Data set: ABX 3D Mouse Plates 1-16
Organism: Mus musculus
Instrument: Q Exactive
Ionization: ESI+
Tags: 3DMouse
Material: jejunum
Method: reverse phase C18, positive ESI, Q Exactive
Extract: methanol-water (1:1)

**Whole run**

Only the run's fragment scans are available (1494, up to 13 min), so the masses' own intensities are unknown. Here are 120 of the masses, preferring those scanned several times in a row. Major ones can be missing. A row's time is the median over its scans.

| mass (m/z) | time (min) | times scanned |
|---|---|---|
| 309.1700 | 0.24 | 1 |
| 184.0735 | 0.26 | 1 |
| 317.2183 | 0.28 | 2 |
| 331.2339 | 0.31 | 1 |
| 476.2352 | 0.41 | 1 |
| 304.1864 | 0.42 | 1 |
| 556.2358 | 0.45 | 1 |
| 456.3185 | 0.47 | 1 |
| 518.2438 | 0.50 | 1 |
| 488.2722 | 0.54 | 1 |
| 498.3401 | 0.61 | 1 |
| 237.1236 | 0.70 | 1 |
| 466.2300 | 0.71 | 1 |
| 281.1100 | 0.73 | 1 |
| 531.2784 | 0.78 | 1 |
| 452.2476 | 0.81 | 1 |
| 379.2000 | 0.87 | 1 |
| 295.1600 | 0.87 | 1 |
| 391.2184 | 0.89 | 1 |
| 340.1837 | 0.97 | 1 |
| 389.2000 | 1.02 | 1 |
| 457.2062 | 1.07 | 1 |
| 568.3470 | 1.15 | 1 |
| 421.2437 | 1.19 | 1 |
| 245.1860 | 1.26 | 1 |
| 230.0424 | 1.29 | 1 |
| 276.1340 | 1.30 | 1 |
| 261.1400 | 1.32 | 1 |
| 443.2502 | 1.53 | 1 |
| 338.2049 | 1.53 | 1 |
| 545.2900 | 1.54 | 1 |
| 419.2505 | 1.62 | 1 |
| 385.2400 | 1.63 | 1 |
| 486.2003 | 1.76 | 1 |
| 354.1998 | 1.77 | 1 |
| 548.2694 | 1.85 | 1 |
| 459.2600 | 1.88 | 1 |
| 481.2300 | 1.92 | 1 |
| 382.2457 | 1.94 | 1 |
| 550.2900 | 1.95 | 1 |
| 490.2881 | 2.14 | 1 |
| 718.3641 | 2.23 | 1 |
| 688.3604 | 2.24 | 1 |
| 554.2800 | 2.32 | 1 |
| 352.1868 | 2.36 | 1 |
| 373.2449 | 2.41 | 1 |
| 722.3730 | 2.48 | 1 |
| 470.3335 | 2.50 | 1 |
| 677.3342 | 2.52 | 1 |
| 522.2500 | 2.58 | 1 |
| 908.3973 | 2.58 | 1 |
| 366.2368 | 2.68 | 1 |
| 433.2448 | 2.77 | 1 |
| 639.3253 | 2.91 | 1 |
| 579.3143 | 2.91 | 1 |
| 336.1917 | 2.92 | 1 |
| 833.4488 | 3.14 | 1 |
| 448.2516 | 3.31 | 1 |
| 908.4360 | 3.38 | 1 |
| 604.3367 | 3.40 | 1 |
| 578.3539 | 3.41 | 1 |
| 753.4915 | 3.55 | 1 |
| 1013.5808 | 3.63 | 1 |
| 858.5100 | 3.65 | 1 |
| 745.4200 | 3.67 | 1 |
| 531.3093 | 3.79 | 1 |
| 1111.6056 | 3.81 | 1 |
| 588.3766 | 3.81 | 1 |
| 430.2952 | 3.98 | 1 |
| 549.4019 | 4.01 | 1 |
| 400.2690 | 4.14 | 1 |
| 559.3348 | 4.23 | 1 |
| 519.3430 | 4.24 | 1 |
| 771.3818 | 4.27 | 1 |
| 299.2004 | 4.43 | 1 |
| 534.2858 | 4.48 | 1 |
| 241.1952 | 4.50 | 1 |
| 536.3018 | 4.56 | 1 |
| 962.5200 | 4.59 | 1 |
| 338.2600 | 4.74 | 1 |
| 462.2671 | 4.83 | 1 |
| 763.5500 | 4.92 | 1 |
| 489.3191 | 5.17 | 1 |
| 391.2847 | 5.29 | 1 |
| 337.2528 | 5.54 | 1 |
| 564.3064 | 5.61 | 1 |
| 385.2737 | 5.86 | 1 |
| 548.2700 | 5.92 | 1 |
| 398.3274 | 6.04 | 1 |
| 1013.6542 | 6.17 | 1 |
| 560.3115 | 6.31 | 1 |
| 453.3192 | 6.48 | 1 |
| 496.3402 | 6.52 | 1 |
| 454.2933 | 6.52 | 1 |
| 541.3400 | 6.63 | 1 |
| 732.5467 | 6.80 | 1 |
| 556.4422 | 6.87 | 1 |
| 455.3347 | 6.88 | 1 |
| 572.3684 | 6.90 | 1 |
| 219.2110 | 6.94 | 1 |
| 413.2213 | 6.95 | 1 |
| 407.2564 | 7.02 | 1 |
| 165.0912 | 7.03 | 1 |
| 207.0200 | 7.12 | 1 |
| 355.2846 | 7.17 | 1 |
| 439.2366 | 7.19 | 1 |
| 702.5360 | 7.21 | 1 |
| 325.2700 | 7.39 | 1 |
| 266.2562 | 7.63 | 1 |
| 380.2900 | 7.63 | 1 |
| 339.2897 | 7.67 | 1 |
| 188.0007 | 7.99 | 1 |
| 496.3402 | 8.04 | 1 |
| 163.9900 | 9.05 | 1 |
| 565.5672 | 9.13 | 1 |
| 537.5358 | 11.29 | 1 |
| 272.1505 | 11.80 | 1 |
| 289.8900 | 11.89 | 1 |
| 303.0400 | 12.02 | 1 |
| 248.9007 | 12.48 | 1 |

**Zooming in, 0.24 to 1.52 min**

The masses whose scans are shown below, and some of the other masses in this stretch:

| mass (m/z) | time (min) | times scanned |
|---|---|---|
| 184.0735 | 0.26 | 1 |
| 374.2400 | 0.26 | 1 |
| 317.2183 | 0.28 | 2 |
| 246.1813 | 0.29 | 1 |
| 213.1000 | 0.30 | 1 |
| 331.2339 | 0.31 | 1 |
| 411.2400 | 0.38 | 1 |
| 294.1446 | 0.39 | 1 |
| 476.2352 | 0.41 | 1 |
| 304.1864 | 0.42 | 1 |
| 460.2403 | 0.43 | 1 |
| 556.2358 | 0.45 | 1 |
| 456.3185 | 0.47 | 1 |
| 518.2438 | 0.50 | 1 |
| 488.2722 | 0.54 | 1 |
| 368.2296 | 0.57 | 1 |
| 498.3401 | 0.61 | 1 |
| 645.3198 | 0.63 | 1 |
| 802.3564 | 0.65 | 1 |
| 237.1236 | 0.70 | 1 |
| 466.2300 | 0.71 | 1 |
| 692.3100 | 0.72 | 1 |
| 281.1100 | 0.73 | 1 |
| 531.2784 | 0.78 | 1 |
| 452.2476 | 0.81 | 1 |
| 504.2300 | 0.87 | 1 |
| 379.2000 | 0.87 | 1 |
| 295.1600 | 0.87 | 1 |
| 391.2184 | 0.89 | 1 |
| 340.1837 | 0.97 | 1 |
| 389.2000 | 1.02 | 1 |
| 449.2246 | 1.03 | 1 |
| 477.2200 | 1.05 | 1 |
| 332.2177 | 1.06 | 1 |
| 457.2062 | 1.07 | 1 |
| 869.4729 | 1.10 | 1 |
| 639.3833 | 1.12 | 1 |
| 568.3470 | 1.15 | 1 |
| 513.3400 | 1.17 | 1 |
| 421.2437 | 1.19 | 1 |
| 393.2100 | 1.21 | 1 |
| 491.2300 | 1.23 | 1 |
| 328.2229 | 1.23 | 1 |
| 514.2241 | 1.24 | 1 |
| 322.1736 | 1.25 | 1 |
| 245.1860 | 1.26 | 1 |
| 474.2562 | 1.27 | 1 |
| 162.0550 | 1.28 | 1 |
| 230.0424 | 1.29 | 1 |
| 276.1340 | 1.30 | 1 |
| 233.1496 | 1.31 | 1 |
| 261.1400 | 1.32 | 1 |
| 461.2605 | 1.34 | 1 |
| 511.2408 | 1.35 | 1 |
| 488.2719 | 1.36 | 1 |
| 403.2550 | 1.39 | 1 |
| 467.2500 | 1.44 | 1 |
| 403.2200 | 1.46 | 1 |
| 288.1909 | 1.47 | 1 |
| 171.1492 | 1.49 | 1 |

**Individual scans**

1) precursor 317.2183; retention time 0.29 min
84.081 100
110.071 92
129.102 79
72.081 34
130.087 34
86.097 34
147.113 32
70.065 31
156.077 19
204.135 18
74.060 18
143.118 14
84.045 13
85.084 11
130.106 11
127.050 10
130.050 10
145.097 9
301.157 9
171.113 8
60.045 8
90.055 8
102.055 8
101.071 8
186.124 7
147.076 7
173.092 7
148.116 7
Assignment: Level 3: related to the [M+H]+ ion of leucylvalyllysine, CC(C)CC(N)C(=O)NC(C(=O)NC(CCCCN)C(=O)O)C(C)C, with -C3H6 (-42.0470 Da). So [M+H]+ of C14H28N4O4. The scaffold is a hypothesis.
Peak formulas, by exact mass: 70.065 C4H8N+; 72.081 C4H10N+; 84.045 C4H6NO+; 84.081 C5H10N+; 86.097 C5H12N+; 90.055 C3H8NO2+; 101.071 C4H9N2O+; 102.055 C4H8NO2+; 110.071 C5H8N3+; 127.050 C5H7N2O2+ (C9H22N2O2 lost); 130.050 C5H8NO3+ (C9H21N3O lost); 130.087 C6H12NO2+ (C8H17N3O2 lost); 143.118 C7H15N2O+ (C7H14N2O3 lost); 147.076 C5H11N2O3+ (C9H18N2O lost); 147.113 C6H15N2O2+ (C8H14N2O2 lost); 156.077 C6H10N3O2+ (C8H19NO2 lost); 171.113 C8H15N2O2+ (C6H14N2O2 lost); 173.092 C7H13N2O3+ (C7H16N2O lost); 186.124 C8H16N3O2+ (C6H13NO2 lost); 204.135 C8H18N3O3+ (C6H11NO lost)

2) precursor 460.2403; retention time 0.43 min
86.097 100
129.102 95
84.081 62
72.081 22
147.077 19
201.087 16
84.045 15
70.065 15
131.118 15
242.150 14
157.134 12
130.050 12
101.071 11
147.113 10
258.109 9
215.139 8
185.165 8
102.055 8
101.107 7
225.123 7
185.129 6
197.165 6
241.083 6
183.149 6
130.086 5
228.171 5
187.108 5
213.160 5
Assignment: Ion C19H34N5O8+, likely [M+H]+ of C19H33N5O8; structure open.
Peak formulas, by exact mass: 70.065 C4H8N+; 72.081 C4H10N+; 84.045 C4H6NO+; 84.081 C5H10N+; 86.097 C5H12N+; 101.071 C4H9N2O+; 101.107 C5H13N2+; 102.055 C4H8NO2+; 130.050 C5H8NO3+; 130.086 C6H12NO2+; 131.118 C6H15N2O+; 147.077 C5H11N2O3+; 147.113 C6H15N2O2+; 157.134 C8H17N2O+; 183.149 C10H19N2O+; 185.129 C9H17N2O2+; 185.165 C10H21N2O+; 187.108 C8H15N2O3+; 197.165 C11H21N2O+; 201.087 C8H13N2O4+; 213.160 C11H21N2O2+; 215.139 C10H19N2O3+; 225.123 C11H17N2O3+; 228.171 C11H22N3O2+; 241.083 C10H13N2O5+; 242.150 C11H20N3O3+; 258.109 C10H16N3O5+

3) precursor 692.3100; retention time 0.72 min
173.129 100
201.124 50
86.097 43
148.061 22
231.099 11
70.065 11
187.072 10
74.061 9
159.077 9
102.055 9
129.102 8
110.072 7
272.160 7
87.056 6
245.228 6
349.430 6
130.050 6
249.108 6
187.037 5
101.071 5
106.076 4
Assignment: Composition C27H46N7O14+; not identified further.
Peak formulas, by exact mass: 70.065 C4H8N+; 74.061 C3H8NO+; 86.097 C5H12N+; 87.056 C3H7N2O+; 101.071 C4H9N2O+; 102.055 C4H8NO2+; 110.072 C5H8N3+; 130.050 C5H8NO3+; 148.061 C5H10NO4+; 159.077 C6H11N2O3+; 173.129 C8H17N2O2+; 187.072 C7H11N2O4+; 201.124 C9H17N2O3+; 249.108 C9H17N2O6+

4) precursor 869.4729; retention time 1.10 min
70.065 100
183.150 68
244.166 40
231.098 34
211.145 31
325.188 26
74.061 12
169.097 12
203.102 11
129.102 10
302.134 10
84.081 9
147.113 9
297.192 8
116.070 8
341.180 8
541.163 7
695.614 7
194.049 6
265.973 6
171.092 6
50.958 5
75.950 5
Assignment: Ion C38H65N10O13+, likely [M+H]+ of C38H64N10O13; structure open.
Peak formulas, by exact mass: 70.065 C4H8N+; 74.061 C3H8NO+; 84.081 C5H10N+; 116.070 C5H10NO2+; 147.113 C6H15N2O2+; 169.097 C8H13N2O2+; 171.092 C11H11N2+; 183.150 C10H19N2O+; 203.102 C8H15N2O4+; 211.145 C11H19N2O2+; 231.098 C9H15N2O5+; 244.166 C11H22N3O3+; 302.134 C12H20N3O6+; 541.163 C19H25N8O11+
Chance of each structure for C38H64N10O13 [M+H]+: CC(C)CC(NC(=O)C1CCCN1C(=O)C(C)NC(=O)C(CCC(=O)O)NC(=O)C(N)C(C)O)C(=O)NC(CC(N)=O)C(=O)N1CCCC1C(=O)NC(CCCCN)C(=O)O (18%); CCC(C)C(NC(=O)C1CCCN1C(=O)C(C)NC(=O)C(CCC(=O)O)NC(=O)C(N)C(C)O)C(=O)NC(CC(N)=O)C(=O)N1CCCC1C(=O)NC(CCCCN)C(=O)O (in silico) (3%); other (79%)

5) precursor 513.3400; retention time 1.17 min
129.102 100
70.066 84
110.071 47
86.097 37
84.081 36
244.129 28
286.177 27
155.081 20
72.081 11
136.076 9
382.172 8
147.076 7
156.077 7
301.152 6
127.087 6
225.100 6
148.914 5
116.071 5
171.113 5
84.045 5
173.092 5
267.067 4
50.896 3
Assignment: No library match. Formula candidates: C24H45N6O6+, score 0.12. Low-mass fragments fit 171.113 C8H15N2O2+, 156.077 C6H10N3O2+, 147.076 C5H11N2O3+, 136.076 C8H10NO+, 127.087 C6H11N2O+, 116.071 C5H10NO2+, 110.071 C5H8N3+, 86.097 C5H12N+, 84.081 C5H10N+, 84.045 C4H6NO+, 72.081 C4H10N+, 70.066 C4H8N+. Possible markers: 110.071 (histidine immonium), 86.097 (leucine or isoleucine immonium), 84.081 (lysine or pipecolate immonium).

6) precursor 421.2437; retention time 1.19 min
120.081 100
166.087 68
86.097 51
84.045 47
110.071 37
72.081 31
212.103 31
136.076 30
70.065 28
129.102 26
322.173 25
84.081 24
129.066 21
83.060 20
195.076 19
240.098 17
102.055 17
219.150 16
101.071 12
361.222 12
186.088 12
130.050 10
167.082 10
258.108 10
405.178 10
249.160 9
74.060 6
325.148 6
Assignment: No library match. No confident formula. Precursor loses C2H4O2 to 361.222. Low-mass fragments fit 167.082 C8H11N2O2+, 136.076 C8H10NO+, 130.050 C5H8NO3+, 129.066 C5H9N2O2+, 120.081 C8H10N+, 110.071 C5H8N3+, 102.055 C4H8NO2+, 101.071 C4H9N2O+, 86.097 C5H12N+, 84.081 C5H10N+, 84.045 C4H6NO+, 83.060 C4H7N2+, 74.060 C3H8NO+, 72.081 C4H10N+, 70.065 C4H8N+. Possible markers: 136.076 (tyrosine immonium), 120.081 (phenylalanine immonium), 110.071 (histidine immonium).

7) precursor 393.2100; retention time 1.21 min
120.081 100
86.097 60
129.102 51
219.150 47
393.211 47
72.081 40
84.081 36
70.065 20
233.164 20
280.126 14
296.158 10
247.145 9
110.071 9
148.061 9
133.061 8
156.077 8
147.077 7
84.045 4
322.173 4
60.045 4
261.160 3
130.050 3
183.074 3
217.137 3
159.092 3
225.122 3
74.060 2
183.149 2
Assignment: Composition C17H30N4NaO5+; not identified further. Another ion of the same compound would help confirm this.
Peak formulas, by exact mass: 70.065 C4H8N+; 72.081 C4H10N+; 84.045 C4H6NO+; 84.081 C5H10N+; 86.097 C5H12N+; 110.071 C5H8N3+; 120.081 C8H10N+; 133.061 C4H9N2O3+; 147.077 C5H11N2O3+; 148.061 C5H10NO4+; 156.077 C6H10N3O2+; 219.150 C13H19N2O+ (C4H11N2NaO4 lost); 247.145 C14H19N2O2+; 280.126 C11H19N3NaO4+ (C6H11NO lost); 296.158 C12H23N3NaO4+ (C5H7NO lost); 393.211 C17H30N4NaO5+ precursor

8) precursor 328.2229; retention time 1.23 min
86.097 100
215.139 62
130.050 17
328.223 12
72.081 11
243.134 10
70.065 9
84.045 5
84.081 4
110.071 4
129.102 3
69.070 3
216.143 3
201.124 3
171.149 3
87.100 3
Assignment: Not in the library, but it fragments like Leucylproline (CC(C)CC(N)C(=O)N1CCCC1C(=O)O) offset by +99.0684 = +C5H9NO. So [M+H]+ of C16H29N3O4. Likely change: a valine-size residue added. The scaffold is a hypothesis.
Peak formulas, by exact mass: 69.070 C5H9+; 70.065 C4H8N+; 72.081 C4H10N+; 84.045 C4H6NO+; 84.081 C5H10N+; 86.097 C5H12N+; 110.071 C5H8N3+; 171.149 C9H19N2O+ (C7H11NO3 lost); 215.139 C10H19N2O3+ (C6H11NO lost); 328.223 C16H30N3O4+ precursor

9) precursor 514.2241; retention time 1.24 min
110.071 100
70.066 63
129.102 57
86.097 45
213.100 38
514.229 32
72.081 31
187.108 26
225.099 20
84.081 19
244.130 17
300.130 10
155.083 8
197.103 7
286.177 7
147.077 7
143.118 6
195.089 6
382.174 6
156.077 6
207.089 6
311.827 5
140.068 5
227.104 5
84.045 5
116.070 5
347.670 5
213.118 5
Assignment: Ion C20H32N7O9+, likely [M+H]+ of C20H31N7O9; structure open.
Peak formulas, by exact mass: 70.066 C4H8N+; 72.081 C4H10N+; 84.045 C4H6NO+; 84.081 C5H10N+; 86.097 C5H12N+; 110.071 C5H8N3+; 116.070 C5H10NO2+; 143.118 C7H15N2O+; 147.077 C5H11N2O3+; 156.077 C6H10N3O2+; 187.108 C8H15N2O3+; 195.089 C8H11N4O2+; 213.100 C10H15NO4+•; 225.099 C9H13N4O3+; 244.130 C10H18N3O4+; 514.229 C20H32N7O9+ precursor
Chance of each structure for C20H31N7O9 [M+H]+: CC(C)C(NC(=O)C(N)CC(=O)O)C(=O)NC(CO)C(=O)NC(Cc1cnc[nH]1)C(=O)NCC(=O)O (in silico) (21%); other (79%)

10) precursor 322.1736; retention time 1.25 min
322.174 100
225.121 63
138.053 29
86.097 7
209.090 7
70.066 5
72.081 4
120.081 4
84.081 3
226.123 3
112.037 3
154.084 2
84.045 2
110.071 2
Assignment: Ion C14H25N3NaO4+, likely [M+Na]+ of C14H25N3O4; structure open.
Peak formulas, by exact mass: 70.066 C4H8N+; 72.081 C4H10N+; 84.081 C5H10N+; 86.097 C5H12N+; 112.037 C3H7NNaO2+; 120.081 C8H10N+; 138.053 C5H9NNaO2+ (C9H16N2O2 lost); 209.090 C8H14N2NaO3+ (C6H11NO lost); 225.121 C9H18N2NaO3+ (C5H7NO lost); 322.174 C14H25N3NaO4+ precursor
Chance of each structure for C14H25N3O4 [M+Na]+: Leu-Ala-Pro, CC(C)CC(N)C(=O)NC(C)C(=O)N1CCCC1C(=O)O (16%); Ile-Ala-Pro, CCC(C)C(N)C(=O)NC(C)C(=O)N1CCCC1C(=O)O (15%); other (69%)

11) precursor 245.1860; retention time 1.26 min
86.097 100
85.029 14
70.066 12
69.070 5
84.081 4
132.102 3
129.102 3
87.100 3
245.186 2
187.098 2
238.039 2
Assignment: [M+H]+ of Leucylleucine (C12H24N2O3); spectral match. CC(C)CC(N)C(=O)NC(CC(C)C)C(=O)O Alternative with the same formula: H-Leu-Ile-OH (CCC(C)C(NC(=O)C(N)CC(C)C)C(=O)O).
Peak formulas, by exact mass: 70.066 C4H8N+ (C8H17NO3 lost); 84.081 C5H10N+ (C7H15NO3 lost); 86.097 C5H12N+ (C7H13NO3 lost); 132.102 C6H14NO2+ (C6H11NO lost); 245.186 C12H25N2O3+ precursor

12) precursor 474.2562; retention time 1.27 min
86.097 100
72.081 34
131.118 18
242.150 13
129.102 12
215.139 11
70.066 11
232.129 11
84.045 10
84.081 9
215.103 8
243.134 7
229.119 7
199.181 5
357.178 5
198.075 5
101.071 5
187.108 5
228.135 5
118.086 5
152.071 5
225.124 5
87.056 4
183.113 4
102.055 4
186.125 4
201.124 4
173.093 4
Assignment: Ion C20H36N5O8+, likely [M+H]+ of C20H35N5O8; structure open.
Peak formulas, by exact mass: 70.066 C4H8N+; 72.081 C4H10N+; 84.045 C4H6NO+; 84.081 C5H10N+; 86.097 C5H12N+; 87.056 C3H7N2O+; 101.071 C4H9N2O+; 102.055 C4H8NO2+; 118.086 C5H12NO2+; 131.118 C6H15N2O+; 152.071 C8H10NO2+; 183.113 C9H15N2O2+; 187.108 C8H15N2O3+; 199.181 C11H23N2O+; 215.103 C9H15N2O4+; 215.139 C10H19N2O3+; 225.124 C11H17N2O3+; 228.135 C10H18N3O3+; 229.119 C10H17N2O4+; 232.129 C9H18N3O4+; 242.150 C11H20N3O3+; 243.134 C11H19N2O4+
Chance of each structure for C20H35N5O8 [M+H]+: CC(C)CC(N)C(=O)NC(CCC(=O)O)C(=O)NC(CC(N)=O)C(=O)NC(C(=O)O)C(C)C (in silico) (12%); other (88%)

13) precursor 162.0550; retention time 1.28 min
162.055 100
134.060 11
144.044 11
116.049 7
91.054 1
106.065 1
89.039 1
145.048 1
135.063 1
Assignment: Ion C9H8NO2+, likely [M+H]+ of C9H7NO2; structure open.
Peak formulas, by exact mass: 89.039 C7H5+ (C2H3NO2 lost); 91.054 C7H7+ (C2HNO2 lost); 106.065 C7H8N+ (C2O2 lost); 116.049 C8H6N+ (CH2O2 lost); 134.060 C8H8NO+ (CO lost); 144.044 C9H6NO+ (H2O lost); 162.055 C9H8NO2+ precursor
Chance of each structure for C9H7NO2 [M+H]+: Quinoline-4,8-diol, Oc1ccnc2c(O)cccc12 (6%); quinoline-2,6-diol, Oc1ccc2nc(O)ccc2c1 (5%); 1,5-isoquinolinediol, O=c1[nH]ccc2c(O)cccc12 (4%); 4,6-Dihydroxyquinoline, O=c1cc[nH]c2ccc(O)cc12 (4%); other (81%)

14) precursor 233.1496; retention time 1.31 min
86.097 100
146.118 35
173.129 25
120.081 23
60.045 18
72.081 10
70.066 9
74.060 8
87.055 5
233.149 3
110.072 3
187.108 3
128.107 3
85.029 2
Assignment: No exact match. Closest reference: Ser-Ile, CCC(C)C(NC(=O)C(N)CO)C(=O)O ([M+H]+ 219.1339), shifted by +14.0157 (+CH2). So [M+H]+ of C10H20N2O4. Most simply one more CH2 (methylated form or homolog), position undetermined. Treat the relationship as a lead only.
Peak formulas, by exact mass: 60.045 C2H6NO+ (C8H15NO3 lost); 70.066 C4H8N+ (C6H13NO4 lost); 72.081 C4H10N+ (C6H11NO4 lost); 74.060 C3H8NO+ (C7H13NO3 lost); 86.097 C5H12N+ (C5H9NO4 lost); 87.055 C3H7N2O+ (C7H14O3 lost); 128.107 C7H14NO+ (C3H7NO3 lost); 146.118 C7H16NO2+ (C3H5NO2 lost); 173.129 C8H17N2O2+ (C2H4O2 lost); 233.149 C10H21N2O4+ precursor

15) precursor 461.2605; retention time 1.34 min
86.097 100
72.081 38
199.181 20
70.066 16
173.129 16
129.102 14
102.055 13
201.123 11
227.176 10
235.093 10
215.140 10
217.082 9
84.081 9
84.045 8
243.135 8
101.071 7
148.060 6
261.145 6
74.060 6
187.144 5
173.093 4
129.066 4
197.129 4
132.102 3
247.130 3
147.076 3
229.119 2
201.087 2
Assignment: Ion C20H37N4O8+, likely [M+H]+ of C20H36N4O8; structure open.
Peak formulas, by exact mass: 70.066 C4H8N+; 72.081 C4H10N+; 74.060 C3H8NO+; 84.045 C4H6NO+; 84.081 C5H10N+; 86.097 C5H12N+; 101.071 C4H9N2O+; 102.055 C4H8NO2+; 129.066 C5H9N2O2+; 148.060 C5H10NO4+; 173.093 C7H13N2O3+; 173.129 C8H17N2O2+; 187.144 C9H19N2O2+; 197.129 C10H17N2O2+; 199.181 C11H23N2O+; 201.123 C9H17N2O3+; 215.140 C10H19N2O3+; 217.082 C8H13N2O5+; 227.176 C12H23N2O2+; 235.093 C8H15N2O6+; 243.135 C11H19N2O4+; 261.145 C11H21N2O5+

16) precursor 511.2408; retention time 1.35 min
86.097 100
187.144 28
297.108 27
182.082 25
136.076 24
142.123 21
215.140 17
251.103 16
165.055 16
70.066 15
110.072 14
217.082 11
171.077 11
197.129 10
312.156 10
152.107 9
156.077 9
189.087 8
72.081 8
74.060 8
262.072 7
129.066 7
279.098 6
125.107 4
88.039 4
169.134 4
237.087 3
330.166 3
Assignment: Ion C23H35N4O9+, likely [M+H]+ of C23H34N4O9; structure open. Class: Polypeptides.
Peak formulas, by exact mass: 70.066 C4H8N+; 72.081 C4H10N+; 74.060 C3H8NO+; 86.097 C5H12N+; 110.072 C5H8N3+; 125.107 C7H13N2+; 129.066 C5H9N2O2+; 136.076 C8H10NO+; 142.123 C8H16NO+; 152.107 C9H14NO+; 156.077 C6H10N3O2+; 165.055 C9H9O3+; 171.077 C7H11N2O3+; 182.082 C9H12NO3+; 187.144 C9H19N2O2+; 189.087 C7H13N2O4+; 197.129 C10H17N2O2+; 215.140 C10H19N2O3+; 217.082 C8H13N2O5+; 251.103 C12H15N2O4+; 262.072 C13H12NO5+; 279.098 C13H15N2O5+; 297.108 C13H17N2O6+; 312.156 C14H22N3O5+ (C9H13NO4 lost)
Chance of each structure for C23H34N4O9 [M+H]+: CC(C)CC(N)C(=O)NC(C(=O)NC(CC(=O)O)C(=O)NC(Cc1ccc(O)cc1)C(=O)O)C(C)O (in silico) (14%); CCC(C)C(N)C(=O)NC(C(=O)NC(CC(=O)O)C(=O)NC(Cc1ccc(O)cc1)C(=O)O)C(C)O (in silico) (5%); other (81%)

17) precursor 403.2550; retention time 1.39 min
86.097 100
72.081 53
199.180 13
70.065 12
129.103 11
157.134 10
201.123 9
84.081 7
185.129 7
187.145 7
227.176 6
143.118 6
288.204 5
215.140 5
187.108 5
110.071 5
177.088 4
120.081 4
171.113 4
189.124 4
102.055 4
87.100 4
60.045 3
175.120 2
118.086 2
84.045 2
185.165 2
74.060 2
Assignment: Ion C18H35N4O6+, likely [M+H]+ of C18H34N4O6; structure open.
Peak formulas, by exact mass: 70.065 C4H8N+; 72.081 C4H10N+; 84.081 C5H10N+; 86.097 C5H12N+; 110.071 C5H8N3+; 120.081 C8H10N+; 143.118 C7H15N2O+; 157.134 C8H17N2O+; 171.113 C8H15N2O2+; 177.088 C6H13N2O4+; 185.129 C9H17N2O2+; 187.108 C8H15N2O3+; 187.145 C9H19N2O2+; 189.124 C8H17N2O3+; 199.180 C11H23N2O+; 201.123 C9H17N2O3+; 227.176 C12H23N2O2+ (C6H12N2O4 lost)

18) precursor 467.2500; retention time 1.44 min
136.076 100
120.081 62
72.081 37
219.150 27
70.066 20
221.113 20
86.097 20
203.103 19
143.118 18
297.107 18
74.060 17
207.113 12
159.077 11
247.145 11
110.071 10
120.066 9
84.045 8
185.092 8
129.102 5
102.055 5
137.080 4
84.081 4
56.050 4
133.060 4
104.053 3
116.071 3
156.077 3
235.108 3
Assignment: Ion C22H35N4O7+, likely [M+H]+ of C22H34N4O7; structure open.
Peak formulas, by exact mass: 56.050 C3H6N+; 70.066 C4H8N+; 72.081 C4H10N+; 74.060 C3H8NO+; 84.045 C4H6NO+; 84.081 C5H10N+; 86.097 C5H12N+; 102.055 C4H8NO2+; 110.071 C5H8N3+; 120.066 C4H10NO3+; 120.081 C8H10N+; 133.060 C4H9N2O3+; 136.076 C8H10NO+; 143.118 C7H15N2O+; 159.077 C6H11N2O3+; 185.092 C8H13N2O3+; 203.103 C8H15N2O4+; 207.113 C11H15N2O2+; 219.150 C13H19N2O+; 221.113 C8H17N2O5+; 247.145 C14H19N2O2+
Chance of each structure for C22H34N4O7 [M+H]+: CC(C)C(NC(=O)C(N)Cc1ccccc1)C(=O)NC(C(=O)NC(C(=O)O)C(C)O)C(C)O (in silico) (11%); CC(C)C(N)C(=O)NC(Cc1ccccc1)C(=O)NC(C(=O)NC(C(=O)O)C(C)O)C(C)O (in silico) (6%); other (83%)

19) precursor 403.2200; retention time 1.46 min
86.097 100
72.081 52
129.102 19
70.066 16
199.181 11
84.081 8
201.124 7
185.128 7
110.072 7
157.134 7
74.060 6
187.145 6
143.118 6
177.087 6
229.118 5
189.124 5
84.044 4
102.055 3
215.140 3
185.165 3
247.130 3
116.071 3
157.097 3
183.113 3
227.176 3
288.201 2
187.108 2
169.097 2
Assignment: Ion C17H31N4O7+, likely [M+H]+ of C17H30N4O7; structure open.
Peak formulas, by exact mass: 70.066 C4H8N+; 72.081 C4H10N+; 74.060 C3H8NO+; 84.044 C4H6NO+; 84.081 C5H10N+; 86.097 C5H12N+; 110.072 C5H8N3+; 143.118 C7H15N2O+; 157.134 C8H17N2O+; 177.087 C6H13N2O4+; 185.128 C9H17N2O2+; 187.145 C9H19N2O2+; 189.124 C8H17N2O3+; 199.181 C11H23N2O+; 201.124 C9H17N2O3+; 229.118 C10H17N2O4+ (C7H14N2O3 lost)

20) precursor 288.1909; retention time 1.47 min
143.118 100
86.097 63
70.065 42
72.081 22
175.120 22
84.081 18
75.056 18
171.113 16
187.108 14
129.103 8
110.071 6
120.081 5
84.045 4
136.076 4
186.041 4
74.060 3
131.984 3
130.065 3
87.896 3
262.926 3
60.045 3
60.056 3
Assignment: Ion C13H26N3O4+, likely [M+H]+ of C13H25N3O4; structure open.
Peak formulas, by exact mass: 70.065 C4H8N+; 72.081 C4H10N+; 75.056 C2H7N2O+; 84.045 C4H6NO+; 84.081 C5H10N+; 86.097 C5H12N+; 110.071 C5H8N3+ (C8H18O4 lost); 120.081 C8H10N+; 143.118 C7H15N2O+ (C6H11NO3 lost); 171.113 C8H15N2O2+ (C5H11NO2 lost); 187.108 C8H15N2O3+ (C5H11NO lost)

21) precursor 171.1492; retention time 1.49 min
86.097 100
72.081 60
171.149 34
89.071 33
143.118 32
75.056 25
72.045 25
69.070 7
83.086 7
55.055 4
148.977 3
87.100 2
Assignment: Ion C9H19N2O+, likely [M+H]+ of C9H18N2O; structure open.
Peak formulas, by exact mass: 55.055 C4H7+ (C5H12N2O lost); 69.070 C5H9+ (C4H10N2O lost); 72.045 C3H6NO+ (C6H13N lost); 72.081 C4H10N+ (C5H9NO lost); 75.056 C2H7N2O+ (C7H12 lost); 83.086 C6H11+ (C3H8N2O lost); 86.097 C5H12N+ (C4H7NO lost); 89.071 C3H9N2O+ (C6H10 lost); 143.118 C7H15N2O+ (C2H4 lost); 171.149 C9H19N2O+ precursor
Chance of each structure for C9H18N2O [M+H]+: 3-Cyclohexyl-1,1-dimethylurea, CN(C)C(=O)NC1CCCCC1 (17%); other (83%)

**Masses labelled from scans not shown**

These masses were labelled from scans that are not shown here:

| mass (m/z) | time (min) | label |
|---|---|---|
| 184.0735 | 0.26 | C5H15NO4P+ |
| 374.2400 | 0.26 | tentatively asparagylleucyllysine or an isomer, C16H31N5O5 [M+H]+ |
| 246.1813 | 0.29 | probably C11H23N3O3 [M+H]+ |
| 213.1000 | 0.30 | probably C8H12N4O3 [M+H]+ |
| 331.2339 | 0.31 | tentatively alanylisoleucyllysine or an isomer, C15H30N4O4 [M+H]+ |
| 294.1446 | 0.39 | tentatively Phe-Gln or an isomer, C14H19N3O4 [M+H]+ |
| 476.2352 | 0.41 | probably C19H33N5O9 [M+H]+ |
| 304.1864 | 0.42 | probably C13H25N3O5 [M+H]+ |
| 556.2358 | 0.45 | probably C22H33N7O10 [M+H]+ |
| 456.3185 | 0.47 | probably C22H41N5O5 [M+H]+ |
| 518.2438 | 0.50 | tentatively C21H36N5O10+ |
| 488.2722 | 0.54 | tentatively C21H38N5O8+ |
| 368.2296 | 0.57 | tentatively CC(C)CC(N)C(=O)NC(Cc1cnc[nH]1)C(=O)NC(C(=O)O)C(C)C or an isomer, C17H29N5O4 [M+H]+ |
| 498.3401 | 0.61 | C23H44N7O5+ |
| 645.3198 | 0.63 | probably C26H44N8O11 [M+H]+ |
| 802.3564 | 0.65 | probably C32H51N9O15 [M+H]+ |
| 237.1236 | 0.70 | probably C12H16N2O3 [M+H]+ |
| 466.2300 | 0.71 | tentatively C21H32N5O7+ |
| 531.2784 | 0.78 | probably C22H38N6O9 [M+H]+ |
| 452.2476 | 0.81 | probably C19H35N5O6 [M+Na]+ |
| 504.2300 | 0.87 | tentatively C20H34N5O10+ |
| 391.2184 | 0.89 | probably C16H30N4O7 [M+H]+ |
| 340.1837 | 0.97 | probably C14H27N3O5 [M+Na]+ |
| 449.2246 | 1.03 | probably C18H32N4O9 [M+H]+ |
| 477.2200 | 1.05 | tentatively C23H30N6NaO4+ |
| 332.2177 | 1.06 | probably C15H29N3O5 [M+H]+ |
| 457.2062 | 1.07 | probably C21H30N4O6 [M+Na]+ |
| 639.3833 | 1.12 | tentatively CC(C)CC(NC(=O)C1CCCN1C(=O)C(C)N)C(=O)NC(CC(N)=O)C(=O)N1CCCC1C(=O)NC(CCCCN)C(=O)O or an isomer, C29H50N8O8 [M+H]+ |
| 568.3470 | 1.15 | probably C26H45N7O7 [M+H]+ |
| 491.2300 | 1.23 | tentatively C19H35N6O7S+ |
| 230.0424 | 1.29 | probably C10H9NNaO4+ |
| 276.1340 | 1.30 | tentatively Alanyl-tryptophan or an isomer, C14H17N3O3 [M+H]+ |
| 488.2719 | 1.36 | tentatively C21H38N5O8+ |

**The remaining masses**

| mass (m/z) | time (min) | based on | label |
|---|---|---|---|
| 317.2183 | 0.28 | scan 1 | probably C14H28N4O4 [M+H]+ |
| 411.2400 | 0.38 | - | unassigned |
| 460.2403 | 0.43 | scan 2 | probably C19H33N5O8 [M+H]+ |
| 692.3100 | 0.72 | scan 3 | C27H46N7O14+ |
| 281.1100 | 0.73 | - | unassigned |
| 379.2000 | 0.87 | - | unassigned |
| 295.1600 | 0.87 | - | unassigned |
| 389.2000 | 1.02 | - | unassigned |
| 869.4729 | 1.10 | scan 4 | probably C38H64N10O13 [M+H]+ |
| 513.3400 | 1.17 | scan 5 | unassigned |
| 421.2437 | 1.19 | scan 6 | unassigned |
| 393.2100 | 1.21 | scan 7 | probably C17H30N4NaO5+ |
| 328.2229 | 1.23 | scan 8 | probably C16H29N3O4 [M+H]+ |
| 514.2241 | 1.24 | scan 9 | probably C20H31N7O9 [M+H]+ |
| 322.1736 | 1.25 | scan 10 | probably C14H25N3O4 [M+Na]+ |
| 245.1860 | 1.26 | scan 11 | putatively Leucylleucine or an isomer, C12H24N2O3 [M+H]+ |
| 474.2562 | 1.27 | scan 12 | probably C20H35N5O8 [M+H]+ |
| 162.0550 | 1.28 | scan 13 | probably C9H7NO2 [M+H]+ |
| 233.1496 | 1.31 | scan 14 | probably C10H20N2O4 [M+H]+ |
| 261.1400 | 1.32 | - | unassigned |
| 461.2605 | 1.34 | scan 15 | probably C20H36N4O8 [M+H]+ |
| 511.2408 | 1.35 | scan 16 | probably C23H34N4O9 [M+H]+ |
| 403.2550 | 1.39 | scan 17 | probably C18H34N4O6 [M+H]+ |
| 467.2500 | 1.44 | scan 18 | probably C22H34N4O7 [M+H]+ |
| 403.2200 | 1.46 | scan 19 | probably C17H30N4O7 [M+H]+ |
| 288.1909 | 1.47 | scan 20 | probably C13H25N3O4 [M+H]+ |
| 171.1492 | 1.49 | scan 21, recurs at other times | probably C9H18N2O [M+H]+ (perhaps background, or a peak's tail) |